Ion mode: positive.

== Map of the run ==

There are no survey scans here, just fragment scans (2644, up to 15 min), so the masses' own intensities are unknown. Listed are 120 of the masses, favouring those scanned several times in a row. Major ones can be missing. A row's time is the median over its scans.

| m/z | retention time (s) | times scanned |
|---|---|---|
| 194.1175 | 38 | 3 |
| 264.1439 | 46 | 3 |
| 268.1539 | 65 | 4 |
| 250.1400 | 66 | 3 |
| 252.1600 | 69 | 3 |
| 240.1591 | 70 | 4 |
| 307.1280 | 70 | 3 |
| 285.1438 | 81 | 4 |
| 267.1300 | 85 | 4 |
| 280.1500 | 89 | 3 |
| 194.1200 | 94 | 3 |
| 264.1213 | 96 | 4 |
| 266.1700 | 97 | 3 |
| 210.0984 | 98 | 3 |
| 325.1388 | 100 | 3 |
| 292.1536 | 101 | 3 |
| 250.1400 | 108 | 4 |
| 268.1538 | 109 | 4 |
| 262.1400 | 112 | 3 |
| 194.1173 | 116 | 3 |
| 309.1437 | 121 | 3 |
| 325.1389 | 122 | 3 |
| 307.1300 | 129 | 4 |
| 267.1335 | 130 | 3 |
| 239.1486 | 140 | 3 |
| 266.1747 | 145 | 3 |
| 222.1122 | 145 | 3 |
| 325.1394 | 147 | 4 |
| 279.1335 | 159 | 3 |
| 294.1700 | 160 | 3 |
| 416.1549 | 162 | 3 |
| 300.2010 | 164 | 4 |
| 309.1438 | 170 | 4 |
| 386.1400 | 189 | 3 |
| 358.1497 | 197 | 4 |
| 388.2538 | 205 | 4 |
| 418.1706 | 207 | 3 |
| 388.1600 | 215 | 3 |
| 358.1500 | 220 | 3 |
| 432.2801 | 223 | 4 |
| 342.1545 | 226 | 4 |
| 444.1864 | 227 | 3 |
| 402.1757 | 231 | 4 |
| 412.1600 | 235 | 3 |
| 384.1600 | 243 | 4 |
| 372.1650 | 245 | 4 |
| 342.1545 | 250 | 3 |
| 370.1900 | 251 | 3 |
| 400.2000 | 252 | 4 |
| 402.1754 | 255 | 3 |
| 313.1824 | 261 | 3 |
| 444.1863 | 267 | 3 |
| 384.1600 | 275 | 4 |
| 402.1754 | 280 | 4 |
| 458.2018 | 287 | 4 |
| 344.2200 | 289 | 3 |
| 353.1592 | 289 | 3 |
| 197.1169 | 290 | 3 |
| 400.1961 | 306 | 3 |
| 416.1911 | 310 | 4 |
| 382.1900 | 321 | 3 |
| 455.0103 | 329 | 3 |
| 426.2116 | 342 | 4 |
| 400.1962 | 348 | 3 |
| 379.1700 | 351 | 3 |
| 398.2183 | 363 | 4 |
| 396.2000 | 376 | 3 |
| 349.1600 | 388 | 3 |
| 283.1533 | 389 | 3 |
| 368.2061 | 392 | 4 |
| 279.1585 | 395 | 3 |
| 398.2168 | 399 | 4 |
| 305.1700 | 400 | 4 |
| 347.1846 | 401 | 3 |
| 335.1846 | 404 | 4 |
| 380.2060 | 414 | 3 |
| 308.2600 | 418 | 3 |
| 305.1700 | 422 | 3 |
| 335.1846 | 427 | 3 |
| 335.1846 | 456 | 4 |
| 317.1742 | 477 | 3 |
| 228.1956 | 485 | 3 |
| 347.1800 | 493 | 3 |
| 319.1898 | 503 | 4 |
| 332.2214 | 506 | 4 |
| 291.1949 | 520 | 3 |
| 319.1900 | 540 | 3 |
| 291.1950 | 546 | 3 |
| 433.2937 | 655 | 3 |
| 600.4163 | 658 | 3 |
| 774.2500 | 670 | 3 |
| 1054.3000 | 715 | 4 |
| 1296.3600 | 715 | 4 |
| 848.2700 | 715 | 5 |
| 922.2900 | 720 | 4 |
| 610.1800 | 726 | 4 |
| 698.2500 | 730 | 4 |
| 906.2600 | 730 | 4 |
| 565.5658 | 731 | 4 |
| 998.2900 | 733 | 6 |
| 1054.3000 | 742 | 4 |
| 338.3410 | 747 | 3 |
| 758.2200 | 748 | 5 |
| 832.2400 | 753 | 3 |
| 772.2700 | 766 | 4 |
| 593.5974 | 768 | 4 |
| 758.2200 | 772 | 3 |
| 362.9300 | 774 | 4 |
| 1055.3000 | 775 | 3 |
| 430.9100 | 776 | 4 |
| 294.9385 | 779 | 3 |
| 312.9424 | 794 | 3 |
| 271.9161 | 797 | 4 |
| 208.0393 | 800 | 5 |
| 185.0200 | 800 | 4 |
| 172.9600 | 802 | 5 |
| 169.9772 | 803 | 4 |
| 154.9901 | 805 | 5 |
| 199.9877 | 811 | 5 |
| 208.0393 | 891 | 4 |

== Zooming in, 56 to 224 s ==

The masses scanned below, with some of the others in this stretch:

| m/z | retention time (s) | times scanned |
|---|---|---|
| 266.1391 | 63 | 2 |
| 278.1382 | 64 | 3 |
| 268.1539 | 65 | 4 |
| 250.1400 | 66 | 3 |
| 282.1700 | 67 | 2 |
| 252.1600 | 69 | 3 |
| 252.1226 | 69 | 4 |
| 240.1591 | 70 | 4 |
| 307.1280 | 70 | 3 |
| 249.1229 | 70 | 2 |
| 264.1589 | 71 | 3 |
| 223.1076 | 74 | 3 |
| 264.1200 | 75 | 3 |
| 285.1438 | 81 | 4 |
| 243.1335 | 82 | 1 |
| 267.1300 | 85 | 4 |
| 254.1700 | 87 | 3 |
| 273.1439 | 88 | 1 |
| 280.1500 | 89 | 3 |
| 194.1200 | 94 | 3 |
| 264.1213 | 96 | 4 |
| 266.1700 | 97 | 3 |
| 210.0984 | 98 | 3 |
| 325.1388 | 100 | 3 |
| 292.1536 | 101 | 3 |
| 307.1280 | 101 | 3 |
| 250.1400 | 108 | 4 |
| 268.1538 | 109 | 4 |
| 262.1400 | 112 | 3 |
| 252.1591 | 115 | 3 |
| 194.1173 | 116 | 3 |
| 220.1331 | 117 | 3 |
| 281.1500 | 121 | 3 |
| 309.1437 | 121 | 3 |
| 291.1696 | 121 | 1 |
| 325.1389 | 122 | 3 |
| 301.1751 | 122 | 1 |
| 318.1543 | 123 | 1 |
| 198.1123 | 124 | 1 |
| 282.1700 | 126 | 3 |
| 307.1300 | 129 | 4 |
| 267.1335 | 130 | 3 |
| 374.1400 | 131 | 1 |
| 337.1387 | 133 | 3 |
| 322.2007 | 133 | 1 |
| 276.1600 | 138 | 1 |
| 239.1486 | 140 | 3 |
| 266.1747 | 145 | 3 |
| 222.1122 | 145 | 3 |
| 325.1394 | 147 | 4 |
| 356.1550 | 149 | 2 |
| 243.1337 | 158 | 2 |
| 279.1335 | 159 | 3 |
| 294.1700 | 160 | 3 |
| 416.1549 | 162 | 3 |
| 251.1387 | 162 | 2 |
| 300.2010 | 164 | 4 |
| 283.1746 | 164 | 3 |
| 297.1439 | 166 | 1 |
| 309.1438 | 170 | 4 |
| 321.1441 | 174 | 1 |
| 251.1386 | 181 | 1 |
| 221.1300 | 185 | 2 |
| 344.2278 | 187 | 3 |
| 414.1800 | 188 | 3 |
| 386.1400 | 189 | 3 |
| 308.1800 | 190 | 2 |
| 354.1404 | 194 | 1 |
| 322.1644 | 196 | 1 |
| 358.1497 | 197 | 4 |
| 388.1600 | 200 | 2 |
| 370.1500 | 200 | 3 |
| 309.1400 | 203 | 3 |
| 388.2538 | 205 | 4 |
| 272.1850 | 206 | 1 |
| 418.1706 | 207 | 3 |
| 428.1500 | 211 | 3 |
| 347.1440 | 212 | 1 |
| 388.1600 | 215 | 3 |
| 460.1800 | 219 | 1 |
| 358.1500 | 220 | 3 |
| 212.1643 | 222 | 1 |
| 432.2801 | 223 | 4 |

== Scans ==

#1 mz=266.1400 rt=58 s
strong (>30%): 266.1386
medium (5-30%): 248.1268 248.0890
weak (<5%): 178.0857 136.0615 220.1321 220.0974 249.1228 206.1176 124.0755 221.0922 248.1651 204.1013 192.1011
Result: Ion formula C14H20NO4+; adduct and structure open.
Peaks:
- 124.0755 C7H10NO+
- 178.0857 C10H12NO2+
- 192.1011 C11H14NO2+
- 204.1013 C12H14NO2+
- 206.1176 C12H16NO2+
- 220.0974 C12H14NO3+
- 220.1321 C13H18NO2+
- 248.1268 C14H18NO3+
- 266.1386 C14H20NO4+ precursor

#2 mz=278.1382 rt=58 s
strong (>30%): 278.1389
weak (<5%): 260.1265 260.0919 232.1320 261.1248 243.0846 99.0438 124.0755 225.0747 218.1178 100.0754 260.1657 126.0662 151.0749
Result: Ion formula C15H20NO4+; adduct and structure open.
Peaks:
- 99.0438 C5H7O2+
- 100.0754 C5H10NO+
- 124.0755 C7H10NO+
- 151.0749 C9H11O2+
- 218.1178 C13H16NO2+
- 232.1320 C14H18NO2+
- 260.1265 C15H18NO3+
- 278.1389 C15H20NO4+ precursor

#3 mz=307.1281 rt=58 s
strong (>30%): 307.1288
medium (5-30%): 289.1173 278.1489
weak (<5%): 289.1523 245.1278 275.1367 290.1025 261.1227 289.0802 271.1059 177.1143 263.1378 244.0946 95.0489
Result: Ion formula C15H19N2O5+; adduct and structure open.
Peaks:
- 95.0489 C6H7O+
- 177.1143 C11H15NO+•
- 245.1278 C14H17N2O2+
- 261.1227 C14H17N2O3+
- 263.1378 C14H19N2O3+
- 271.1059 C15H15N2O3+
- 289.1173 C15H17N2O4+
- 290.1025 C15H16NO5+
- 307.1288 C15H19N2O5+ precursor

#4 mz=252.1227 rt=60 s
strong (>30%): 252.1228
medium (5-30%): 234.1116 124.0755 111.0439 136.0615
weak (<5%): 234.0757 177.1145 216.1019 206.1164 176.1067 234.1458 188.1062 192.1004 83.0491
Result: Ion formula C13H18NO4+; adduct and structure open.
Peaks:
- 83.0491 C5H7O+
- 111.0439 C6H7O2+
- 124.0755 C7H10NO+
- 176.1067 C11H14NO+
- 177.1145 C11H15NO+•
- 188.1062 C12H14NO+
- 206.1164 C12H16NO2+
- 216.1019 C13H14NO2+
- 234.1116 C13H16NO3+
- 252.1228 C13H18NO4+ precursor

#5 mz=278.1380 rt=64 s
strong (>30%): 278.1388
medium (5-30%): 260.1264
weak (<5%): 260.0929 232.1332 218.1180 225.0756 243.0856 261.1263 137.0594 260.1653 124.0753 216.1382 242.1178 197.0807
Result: Ion formula C15H20NO4+; adduct and structure open.
Peaks:
- 124.0753 C7H10NO+
- 137.0594 C8H9O2+
- 197.0807 C10H13O4+
- 216.1382 C14H18NO+
- 218.1180 C13H16NO2+
- 232.1332 C14H18NO2+
- 242.1178 C15H16NO2+
- 260.1264 C15H18NO3+
- 278.1388 C15H20NO4+ precursor

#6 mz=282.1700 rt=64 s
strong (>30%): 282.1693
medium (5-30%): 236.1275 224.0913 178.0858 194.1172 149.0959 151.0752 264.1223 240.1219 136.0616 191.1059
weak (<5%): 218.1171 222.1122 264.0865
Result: Ion formula C15H24NO4+; adduct and structure open.
Peaks:
- 149.0959 C10H13O+
- 151.0752 C9H11O2+
- 178.0858 C10H12NO2+
- 191.1059 C12H15O2+
- 194.1172 C11H16NO2+
- 218.1171 C13H16NO2+
- 222.1122 C12H16NO3+
- 224.0913 C11H14NO4+
- 236.1275 C13H18NO3+
- 240.1219 C12H18NO4+
- 282.1693 C15H24NO4+ precursor

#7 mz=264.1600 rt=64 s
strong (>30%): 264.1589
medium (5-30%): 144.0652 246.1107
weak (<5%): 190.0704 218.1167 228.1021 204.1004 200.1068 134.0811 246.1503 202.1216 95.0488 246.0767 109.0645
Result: Ion formula C15H22NO3+; adduct and structure open.
Peaks:
- 95.0488 C6H7O+
- 109.0645 C7H9O+
- 134.0811 C5H12NO3+
- 144.0652 C6H10NO3+
- 200.1068 C13H14NO+
- 202.1216 C13H16NO+
- 218.1167 C13H16NO2+
- 264.1589 C15H22NO3+ precursor

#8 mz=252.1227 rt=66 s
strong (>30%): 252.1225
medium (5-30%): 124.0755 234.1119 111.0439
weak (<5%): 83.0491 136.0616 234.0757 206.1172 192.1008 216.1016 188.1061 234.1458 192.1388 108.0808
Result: Ion formula C13H18NO4+; adduct and structure open.
Peaks:
- 83.0491 C5H7O+
- 108.0808 C7H10N+
- 111.0439 C6H7O2+
- 124.0755 C7H10NO+
- 188.1061 C12H14NO+
- 192.1008 C11H14NO2+
- 206.1172 C12H16NO2+
- 216.1016 C13H14NO2+
- 234.1119 C13H16NO3+
- 252.1225 C13H18NO4+ precursor

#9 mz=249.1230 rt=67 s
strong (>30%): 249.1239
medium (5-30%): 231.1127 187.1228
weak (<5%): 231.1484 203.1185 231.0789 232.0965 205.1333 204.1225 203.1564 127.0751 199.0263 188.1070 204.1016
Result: Ion formula C13H17N2O3+; adduct and structure open.
Peaks:
- 127.0751 C7H11O2+
- 187.1228 C12H15N2+
- 188.1070 C12H14NO+
- 204.1016 C12H14NO2+
- 205.1333 C12H17N2O+
- 231.1127 C13H15N2O2+
- 232.0965 C13H14NO3+
- 249.1239 C13H17N2O3+ precursor

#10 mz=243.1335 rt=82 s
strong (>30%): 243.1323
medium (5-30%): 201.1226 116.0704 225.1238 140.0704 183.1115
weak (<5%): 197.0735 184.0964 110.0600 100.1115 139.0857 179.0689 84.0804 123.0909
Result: Ion formula C11H19N2O4+; adduct and structure open.
Peaks:
- 84.0804 C5H10N+
- 100.1115 C6H14N+
- 110.0600 C6H8NO+
- 116.0704 C5H10NO2+
- 123.0909 C7H11N2+
- 139.0857 C7H11N2O+
- 140.0704 C7H10NO2+
- 183.1115 C9H15N2O2+
- 184.0964 C9H14NO3+
- 201.1226 C9H17N2O3+
- 225.1238 C11H17N2O3+
- 243.1323 C11H19N2O4+ precursor

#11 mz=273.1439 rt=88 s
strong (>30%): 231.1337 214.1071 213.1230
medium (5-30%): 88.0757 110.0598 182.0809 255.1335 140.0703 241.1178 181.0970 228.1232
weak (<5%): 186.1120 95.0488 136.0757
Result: Ion formula C12H21N2O5+; adduct and structure open.
Peaks:
- 88.0757 C4H10NO+
- 95.0488 C6H7O+
- 110.0598 C6H8NO+
- 136.0757 C8H10NO+
- 140.0703 C7H10NO2+
- 181.0970 C9H13N2O2+
- 182.0809 C9H12NO3+
- 186.1120 C9H16NO3+
- 213.1230 C10H17N2O3+
- 214.1071 C10H16NO4+
- 228.1232 C11H18NO4+
- 231.1337 C10H19N2O4+
- 241.1178 C11H17N2O4+
- 255.1335 C12H19N2O4+

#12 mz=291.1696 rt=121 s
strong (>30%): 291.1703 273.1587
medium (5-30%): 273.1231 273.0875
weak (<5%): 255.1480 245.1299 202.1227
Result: Tentatively Procaterol, CCC(NC(C)C)C(O)c1ccc(O)c2nc(O)ccc12 or a related isomer (C16H22N2O3, [M+H]+).
Peaks:
- 202.1227 C13H16NO+
- 255.1480 C16H19N2O+
- 273.1587 C16H21N2O2+
- 291.1703 C16H23N2O3+ precursor
Ranked candidates for C16H22N2O3 [M+H]+:
- Procaterol, CCC(NC(C)C)C(O)c1ccc(O)c2nc(O)ccc12 0.38
- CC1CC23NC4CCN2C(=O)CCC32C(CC(=O)C42)C1O (in silico) 0.03
- other 0.59

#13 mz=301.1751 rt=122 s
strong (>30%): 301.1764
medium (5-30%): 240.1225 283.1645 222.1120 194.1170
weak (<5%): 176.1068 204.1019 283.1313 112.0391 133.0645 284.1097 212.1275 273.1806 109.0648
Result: C14H25N2O5+ fits the precursor's mass; [M+H]+ of C14H24N2O5. Structure not assigned.
Peaks:
- 109.0648 C7H9O+
- 112.0391 C5H6NO2+
- 133.0645 C9H9O+
- 176.1068 C11H14NO+
- 194.1170 C11H16NO2+
- 204.1019 C12H14NO2+
- 212.1275 C11H18NO3+
- 222.1120 C12H16NO3+
- 240.1225 C12H18NO4+
- 273.1806 C13H25N2O4+
- 283.1645 C14H23N2O4+
- 301.1764 C14H25N2O5+ precursor

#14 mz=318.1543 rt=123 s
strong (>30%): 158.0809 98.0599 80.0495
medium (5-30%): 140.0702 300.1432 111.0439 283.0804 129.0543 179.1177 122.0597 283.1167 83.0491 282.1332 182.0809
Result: Ion formula C14H24NO7+; adduct and structure open.
Peaks:
- 80.0495 C5H6N+
- 83.0491 C5H7O+
- 98.0599 C5H8NO+
- 111.0439 C6H7O2+
- 122.0597 C7H8NO+
- 129.0543 C6H9O3+
- 140.0702 C7H10NO2+
- 158.0809 C7H12NO3+
- 182.0809 C9H12NO3+
- 282.1332 C14H20NO5+
- 283.1167 C14H19O6+
- 300.1432 C14H22NO6+

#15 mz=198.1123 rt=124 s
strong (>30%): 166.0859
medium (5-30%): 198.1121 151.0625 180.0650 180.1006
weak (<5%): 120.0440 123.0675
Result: Ion formula C10H16NO3+; adduct and structure open.
Peaks:
- 120.0440 C7H6NO+
- 151.0625 C8H9NO2+•
- 166.0859 C9H12NO2+
- 180.1006 C10H14NO2+
- 198.1121 C10H16NO3+ precursor

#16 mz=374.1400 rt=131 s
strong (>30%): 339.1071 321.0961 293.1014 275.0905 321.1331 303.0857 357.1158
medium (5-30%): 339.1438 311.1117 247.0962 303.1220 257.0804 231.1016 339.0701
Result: Probably not a sample metabolite as such: calcium adduct ion, CaC16H29NO4Cl+.

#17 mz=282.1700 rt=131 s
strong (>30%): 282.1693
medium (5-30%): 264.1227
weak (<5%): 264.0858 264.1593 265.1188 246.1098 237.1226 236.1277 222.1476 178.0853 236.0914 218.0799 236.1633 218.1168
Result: C15H24NO4+; most likely C15H23NO4 as [M+H]+. No structure assigned.

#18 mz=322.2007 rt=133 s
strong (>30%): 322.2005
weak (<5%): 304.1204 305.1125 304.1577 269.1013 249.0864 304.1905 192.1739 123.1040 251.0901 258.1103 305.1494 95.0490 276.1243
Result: Ion formula probably C18H28NO4+. A better scan would help confirm this.

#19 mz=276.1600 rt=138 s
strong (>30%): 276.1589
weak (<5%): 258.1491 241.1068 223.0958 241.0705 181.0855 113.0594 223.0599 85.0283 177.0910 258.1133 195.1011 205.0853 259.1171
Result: Ion formula C16H22NO3+; adduct and structure open.
Peaks:
- 85.0283 C4H5O2+
- 113.0594 C6H9O2+
- 177.0910 C11H13O2+
- 181.0855 C10H13O3+
- 195.1011 C11H15O3+
- 205.0853 C12H13O3+
- 258.1491 C16H20NO2+
- 276.1589 C16H22NO3+ precursor

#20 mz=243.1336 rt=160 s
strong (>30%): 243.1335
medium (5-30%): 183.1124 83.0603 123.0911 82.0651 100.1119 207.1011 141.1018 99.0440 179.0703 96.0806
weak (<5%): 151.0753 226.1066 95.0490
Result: Ion formula probably C11H19N2O4+.
Peaks:
- 82.0651 C5H8N+
- 83.0603 C4H7N2+
- 95.0490 C6H7O+
- 96.0806 C6H10N+
- 99.0440 C5H7O2+
- 100.1119 C6H14N+
- 123.0911 C7H11N2+
- 141.1018 C7H13N2O+
- 151.0753 C9H11O2+
- 179.0703 C10H11O3+
- 183.1124 C9H15N2O2+
- 226.1066 C11H16NO4+
- 243.1335 C11H19N2O4+ precursor

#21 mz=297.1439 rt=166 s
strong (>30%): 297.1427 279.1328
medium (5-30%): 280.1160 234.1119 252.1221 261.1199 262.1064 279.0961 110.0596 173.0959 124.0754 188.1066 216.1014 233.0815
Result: Ion formula C14H21N2O5+; adduct and structure open.
Peaks:
- 110.0596 C6H8NO+
- 124.0754 C7H10NO+
- 173.0959 C12H13O+
- 188.1066 C12H14NO+
- 216.1014 C13H14NO2+
- 233.0815 C13H13O4+
- 234.1119 C13H16NO3+
- 252.1221 C13H18NO4+
- 262.1064 C14H16NO4+
- 279.1328 C14H19N2O4+
- 297.1427 C14H21N2O5+ precursor

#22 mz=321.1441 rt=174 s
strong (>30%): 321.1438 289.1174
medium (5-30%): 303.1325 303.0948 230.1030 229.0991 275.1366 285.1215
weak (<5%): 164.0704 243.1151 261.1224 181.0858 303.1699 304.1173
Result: Ion formula C16H21N2O5+; adduct and structure open.
Peaks:
- 164.0704 C9H10NO2+
- 181.0858 C10H13O3+
- 230.1030 C10H16NO5+
- 261.1224 C14H17N2O3+
- 285.1215 C16H17N2O3+
- 289.1174 C15H17N2O4+
- 303.1325 C16H19N2O4+
- 304.1173 C16H18NO5+
- 321.1438 C16H21N2O5+ precursor

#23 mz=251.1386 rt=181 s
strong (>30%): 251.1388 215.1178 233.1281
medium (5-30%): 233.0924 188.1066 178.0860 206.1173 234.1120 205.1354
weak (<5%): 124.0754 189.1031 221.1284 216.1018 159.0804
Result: Ion formula C13H19N2O3+; adduct and structure open.
Peaks:
- 124.0754 C7H10NO+
- 159.0804 C11H11O+
- 178.0860 C10H12NO2+
- 188.1066 C12H14NO+
- 206.1173 C12H16NO2+
- 215.1178 C13H15N2O+
- 216.1018 C13H14NO2+
- 221.1284 C12H17N2O2+
- 233.1281 C13H17N2O2+
- 234.1120 C13H16NO3+
- 251.1388 C13H19N2O3+ precursor

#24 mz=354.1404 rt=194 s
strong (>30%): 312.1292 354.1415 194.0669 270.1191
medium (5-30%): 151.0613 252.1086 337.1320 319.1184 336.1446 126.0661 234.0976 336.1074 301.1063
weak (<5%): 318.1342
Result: Ion formula probably C14H20N5O6+.
Peaks:
- 126.0661 C5H8N3O+
- 151.0613 C6H7N4O+
- 194.0669 C7H8N5O2+
- 252.1086 C10H14N5O3+
- 270.1191 C10H16N5O4+
- 312.1292 C12H18N5O5+
- 354.1415 C14H20N5O6+ precursor

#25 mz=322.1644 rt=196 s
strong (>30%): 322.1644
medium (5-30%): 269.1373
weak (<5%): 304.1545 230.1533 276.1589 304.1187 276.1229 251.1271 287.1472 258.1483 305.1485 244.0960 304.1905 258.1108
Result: C17H24NO5+; most likely C17H23NO5 as [M+H]+. No structure assigned.
Peaks:
- 230.1533 C15H20NO+
- 244.0960 C14H14NO3+
- 251.1271 C14H19O4+
- 258.1108 C15H16NO3+
- 258.1483 C16H20NO2+
- 269.1373 C14H21O5+
- 276.1229 C15H18NO4+
- 276.1589 C16H22NO3+
- 304.1545 C17H22NO4+
- 322.1644 C17H24NO5+ precursor

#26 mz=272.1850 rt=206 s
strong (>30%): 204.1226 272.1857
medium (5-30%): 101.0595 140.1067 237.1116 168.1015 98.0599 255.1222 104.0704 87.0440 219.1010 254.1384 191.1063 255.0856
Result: Ion formula C14H26NO4+; adduct and structure open.
Peaks:
- 87.0440 C4H7O2+
- 98.0599 C5H8NO+
- 101.0595 C5H9O2+
- 104.0704 C4H10NO2+
- 140.1067 C8H14NO+
- 168.1015 C9H14NO2+
- 191.1063 C12H15O2+
- 204.1226 C9H18NO4+
- 272.1857 C14H26NO4+ precursor

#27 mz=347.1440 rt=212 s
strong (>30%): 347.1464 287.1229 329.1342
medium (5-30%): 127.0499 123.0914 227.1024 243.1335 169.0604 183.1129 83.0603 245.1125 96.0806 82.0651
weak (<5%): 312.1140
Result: Candidate ion formulas, none certain: C14H23N2O8+ 0.89. The first would be C14H22N2O8 as [M+H]+. If C14H23N2O8+: assigned ions: 329.1342 C14H21N2O7+, 287.1229 C12H19N2O6+, 245.1125 C10H17N2O5+, 243.1335 C11H19N2O4+, 227.1024 C10H15N2O4+, 183.1129 C9H15N2O2+, 169.0604 C7H9N2O3+, 127.0499 C5H7N2O2+, 123.0914 C7H11N2+, 96.0806 C6H10N+, 83.0603 C4H7N2+, 82.0651 C5H8N+. Neutral losses: H2O to 329.1342, C2H4O2 to 287.1229.

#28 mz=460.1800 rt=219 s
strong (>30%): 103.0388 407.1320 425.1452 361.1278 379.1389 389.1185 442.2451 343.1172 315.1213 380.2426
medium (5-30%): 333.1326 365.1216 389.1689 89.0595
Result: Ion formula C20H30NO11+; adduct and structure open.
Peaks:
- 89.0595 C4H9O2+
- 103.0388 C4H7O3+
- 315.1213 C18H19O5+
- 333.1326 C18H21O6+
- 343.1172 C19H19O6+
- 361.1278 C19H21O7+
- 365.1216 C18H21O8+
- 379.1389 C19H23O8+
- 389.1689 C17H27NO9+•
- 407.1320 C20H23O9+
- 425.1452 C20H25O10+

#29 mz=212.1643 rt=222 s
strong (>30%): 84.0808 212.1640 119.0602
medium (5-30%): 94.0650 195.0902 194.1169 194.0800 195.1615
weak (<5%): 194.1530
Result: C12H22NO2+; most likely C12H21NO2 as [M+H]+. No structure assigned.
Peaks:
- 84.0808 C5H10N+
- 94.0650 C6H8N+
- 194.1530 C12H20NO+
- 212.1640 C12H22NO2+ precursor

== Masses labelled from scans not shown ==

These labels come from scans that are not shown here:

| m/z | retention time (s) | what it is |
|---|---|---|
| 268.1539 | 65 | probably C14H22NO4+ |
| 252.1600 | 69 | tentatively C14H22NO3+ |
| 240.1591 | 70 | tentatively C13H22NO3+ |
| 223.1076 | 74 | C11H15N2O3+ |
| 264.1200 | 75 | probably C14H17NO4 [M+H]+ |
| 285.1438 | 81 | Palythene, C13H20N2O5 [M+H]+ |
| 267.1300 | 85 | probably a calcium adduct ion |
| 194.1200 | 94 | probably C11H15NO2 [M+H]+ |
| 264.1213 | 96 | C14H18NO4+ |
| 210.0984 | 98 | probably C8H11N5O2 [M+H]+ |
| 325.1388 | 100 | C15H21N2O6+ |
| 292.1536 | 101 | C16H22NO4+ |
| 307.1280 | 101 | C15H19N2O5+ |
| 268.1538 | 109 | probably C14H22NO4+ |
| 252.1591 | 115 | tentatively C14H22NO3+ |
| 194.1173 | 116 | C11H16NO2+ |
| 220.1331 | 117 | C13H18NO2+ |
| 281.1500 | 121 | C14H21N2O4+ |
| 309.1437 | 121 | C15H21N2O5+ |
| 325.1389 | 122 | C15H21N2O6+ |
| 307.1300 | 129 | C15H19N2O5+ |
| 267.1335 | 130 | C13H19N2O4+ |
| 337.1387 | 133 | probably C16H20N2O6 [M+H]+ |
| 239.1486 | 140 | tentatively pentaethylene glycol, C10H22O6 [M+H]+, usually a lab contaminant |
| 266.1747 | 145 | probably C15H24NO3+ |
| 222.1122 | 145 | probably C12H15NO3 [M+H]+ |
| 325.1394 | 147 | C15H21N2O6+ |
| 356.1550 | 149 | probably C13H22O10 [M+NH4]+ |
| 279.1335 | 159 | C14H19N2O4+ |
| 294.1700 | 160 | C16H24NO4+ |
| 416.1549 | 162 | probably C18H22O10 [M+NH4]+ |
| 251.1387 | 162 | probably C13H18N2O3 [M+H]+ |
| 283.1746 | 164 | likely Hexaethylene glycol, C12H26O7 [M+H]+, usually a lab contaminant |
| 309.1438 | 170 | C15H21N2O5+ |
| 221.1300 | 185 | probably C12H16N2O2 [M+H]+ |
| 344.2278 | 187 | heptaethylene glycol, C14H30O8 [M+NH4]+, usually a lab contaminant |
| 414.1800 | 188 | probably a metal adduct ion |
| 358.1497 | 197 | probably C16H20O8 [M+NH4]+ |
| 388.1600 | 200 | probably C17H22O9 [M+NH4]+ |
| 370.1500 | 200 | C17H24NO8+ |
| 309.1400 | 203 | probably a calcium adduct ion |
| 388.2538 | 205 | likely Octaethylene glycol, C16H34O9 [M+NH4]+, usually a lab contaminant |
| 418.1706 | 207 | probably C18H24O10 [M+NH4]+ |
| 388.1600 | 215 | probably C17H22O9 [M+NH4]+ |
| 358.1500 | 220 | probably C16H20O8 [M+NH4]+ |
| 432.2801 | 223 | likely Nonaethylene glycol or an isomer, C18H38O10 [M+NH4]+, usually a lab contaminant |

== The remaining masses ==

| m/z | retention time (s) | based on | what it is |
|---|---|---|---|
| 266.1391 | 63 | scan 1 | C14H20NO4+ |
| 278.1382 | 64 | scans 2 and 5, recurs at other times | C15H20NO4+ (perhaps background, or a peak's tail) |
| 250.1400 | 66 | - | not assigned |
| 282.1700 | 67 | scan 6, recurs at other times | C15H24NO4+ (perhaps background, or a peak's tail) |
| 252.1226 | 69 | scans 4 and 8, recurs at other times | C13H18NO4+ (perhaps background, or a peak's tail) |
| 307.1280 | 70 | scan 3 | C15H19N2O5+ |
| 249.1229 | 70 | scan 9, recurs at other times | C13H17N2O3+ (perhaps background, or a peak's tail) |
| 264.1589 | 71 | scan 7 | C15H22NO3+ |
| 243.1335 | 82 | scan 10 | C11H19N2O4+ |
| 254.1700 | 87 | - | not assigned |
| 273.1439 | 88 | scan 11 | C12H21N2O5+ |
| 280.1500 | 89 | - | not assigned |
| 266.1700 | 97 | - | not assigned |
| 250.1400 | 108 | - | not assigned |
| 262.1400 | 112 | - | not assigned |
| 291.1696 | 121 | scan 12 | tentatively Procaterol or an isomer, C16H22N2O3 [M+H]+ |
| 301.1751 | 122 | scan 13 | probably C14H24N2O5 [M+H]+ |
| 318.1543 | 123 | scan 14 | C14H24NO7+ |
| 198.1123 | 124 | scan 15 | C10H16NO3+ |
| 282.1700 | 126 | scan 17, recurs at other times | probably C15H23NO4 [M+H]+ (perhaps background, or a peak's tail) |
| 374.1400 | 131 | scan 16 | probably a calcium adduct ion |
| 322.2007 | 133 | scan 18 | tentatively C18H28NO4+ |
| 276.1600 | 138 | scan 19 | C16H22NO3+ |
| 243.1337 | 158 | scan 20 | tentatively C11H19N2O4+ |
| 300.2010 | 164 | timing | probably [M+NH4]+ of the molecule that gives 283.1746 (likely Hexaethylene glycol), usually a lab contaminant |
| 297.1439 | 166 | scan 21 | C14H21N2O5+ |
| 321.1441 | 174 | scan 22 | C16H21N2O5+ |
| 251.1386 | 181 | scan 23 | C13H19N2O3+ |
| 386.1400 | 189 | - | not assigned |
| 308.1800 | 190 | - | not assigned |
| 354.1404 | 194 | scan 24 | tentatively C14H20N5O6+ |
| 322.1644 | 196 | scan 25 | probably C17H23NO5 [M+H]+ |
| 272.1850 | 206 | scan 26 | C14H26NO4+ |
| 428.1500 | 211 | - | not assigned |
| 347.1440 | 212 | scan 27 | not assigned |
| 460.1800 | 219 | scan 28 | C20H30NO11+ |
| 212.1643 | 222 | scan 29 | probably C12H21NO2 [M+H]+ |

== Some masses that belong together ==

- At 164 s, 2 masses probably come from one molecule, likely Hexaethylene glycol (C12H26O7), usually a lab contaminant: 283.1746 [M+H]+ and 300.2010 [M+NH4]+.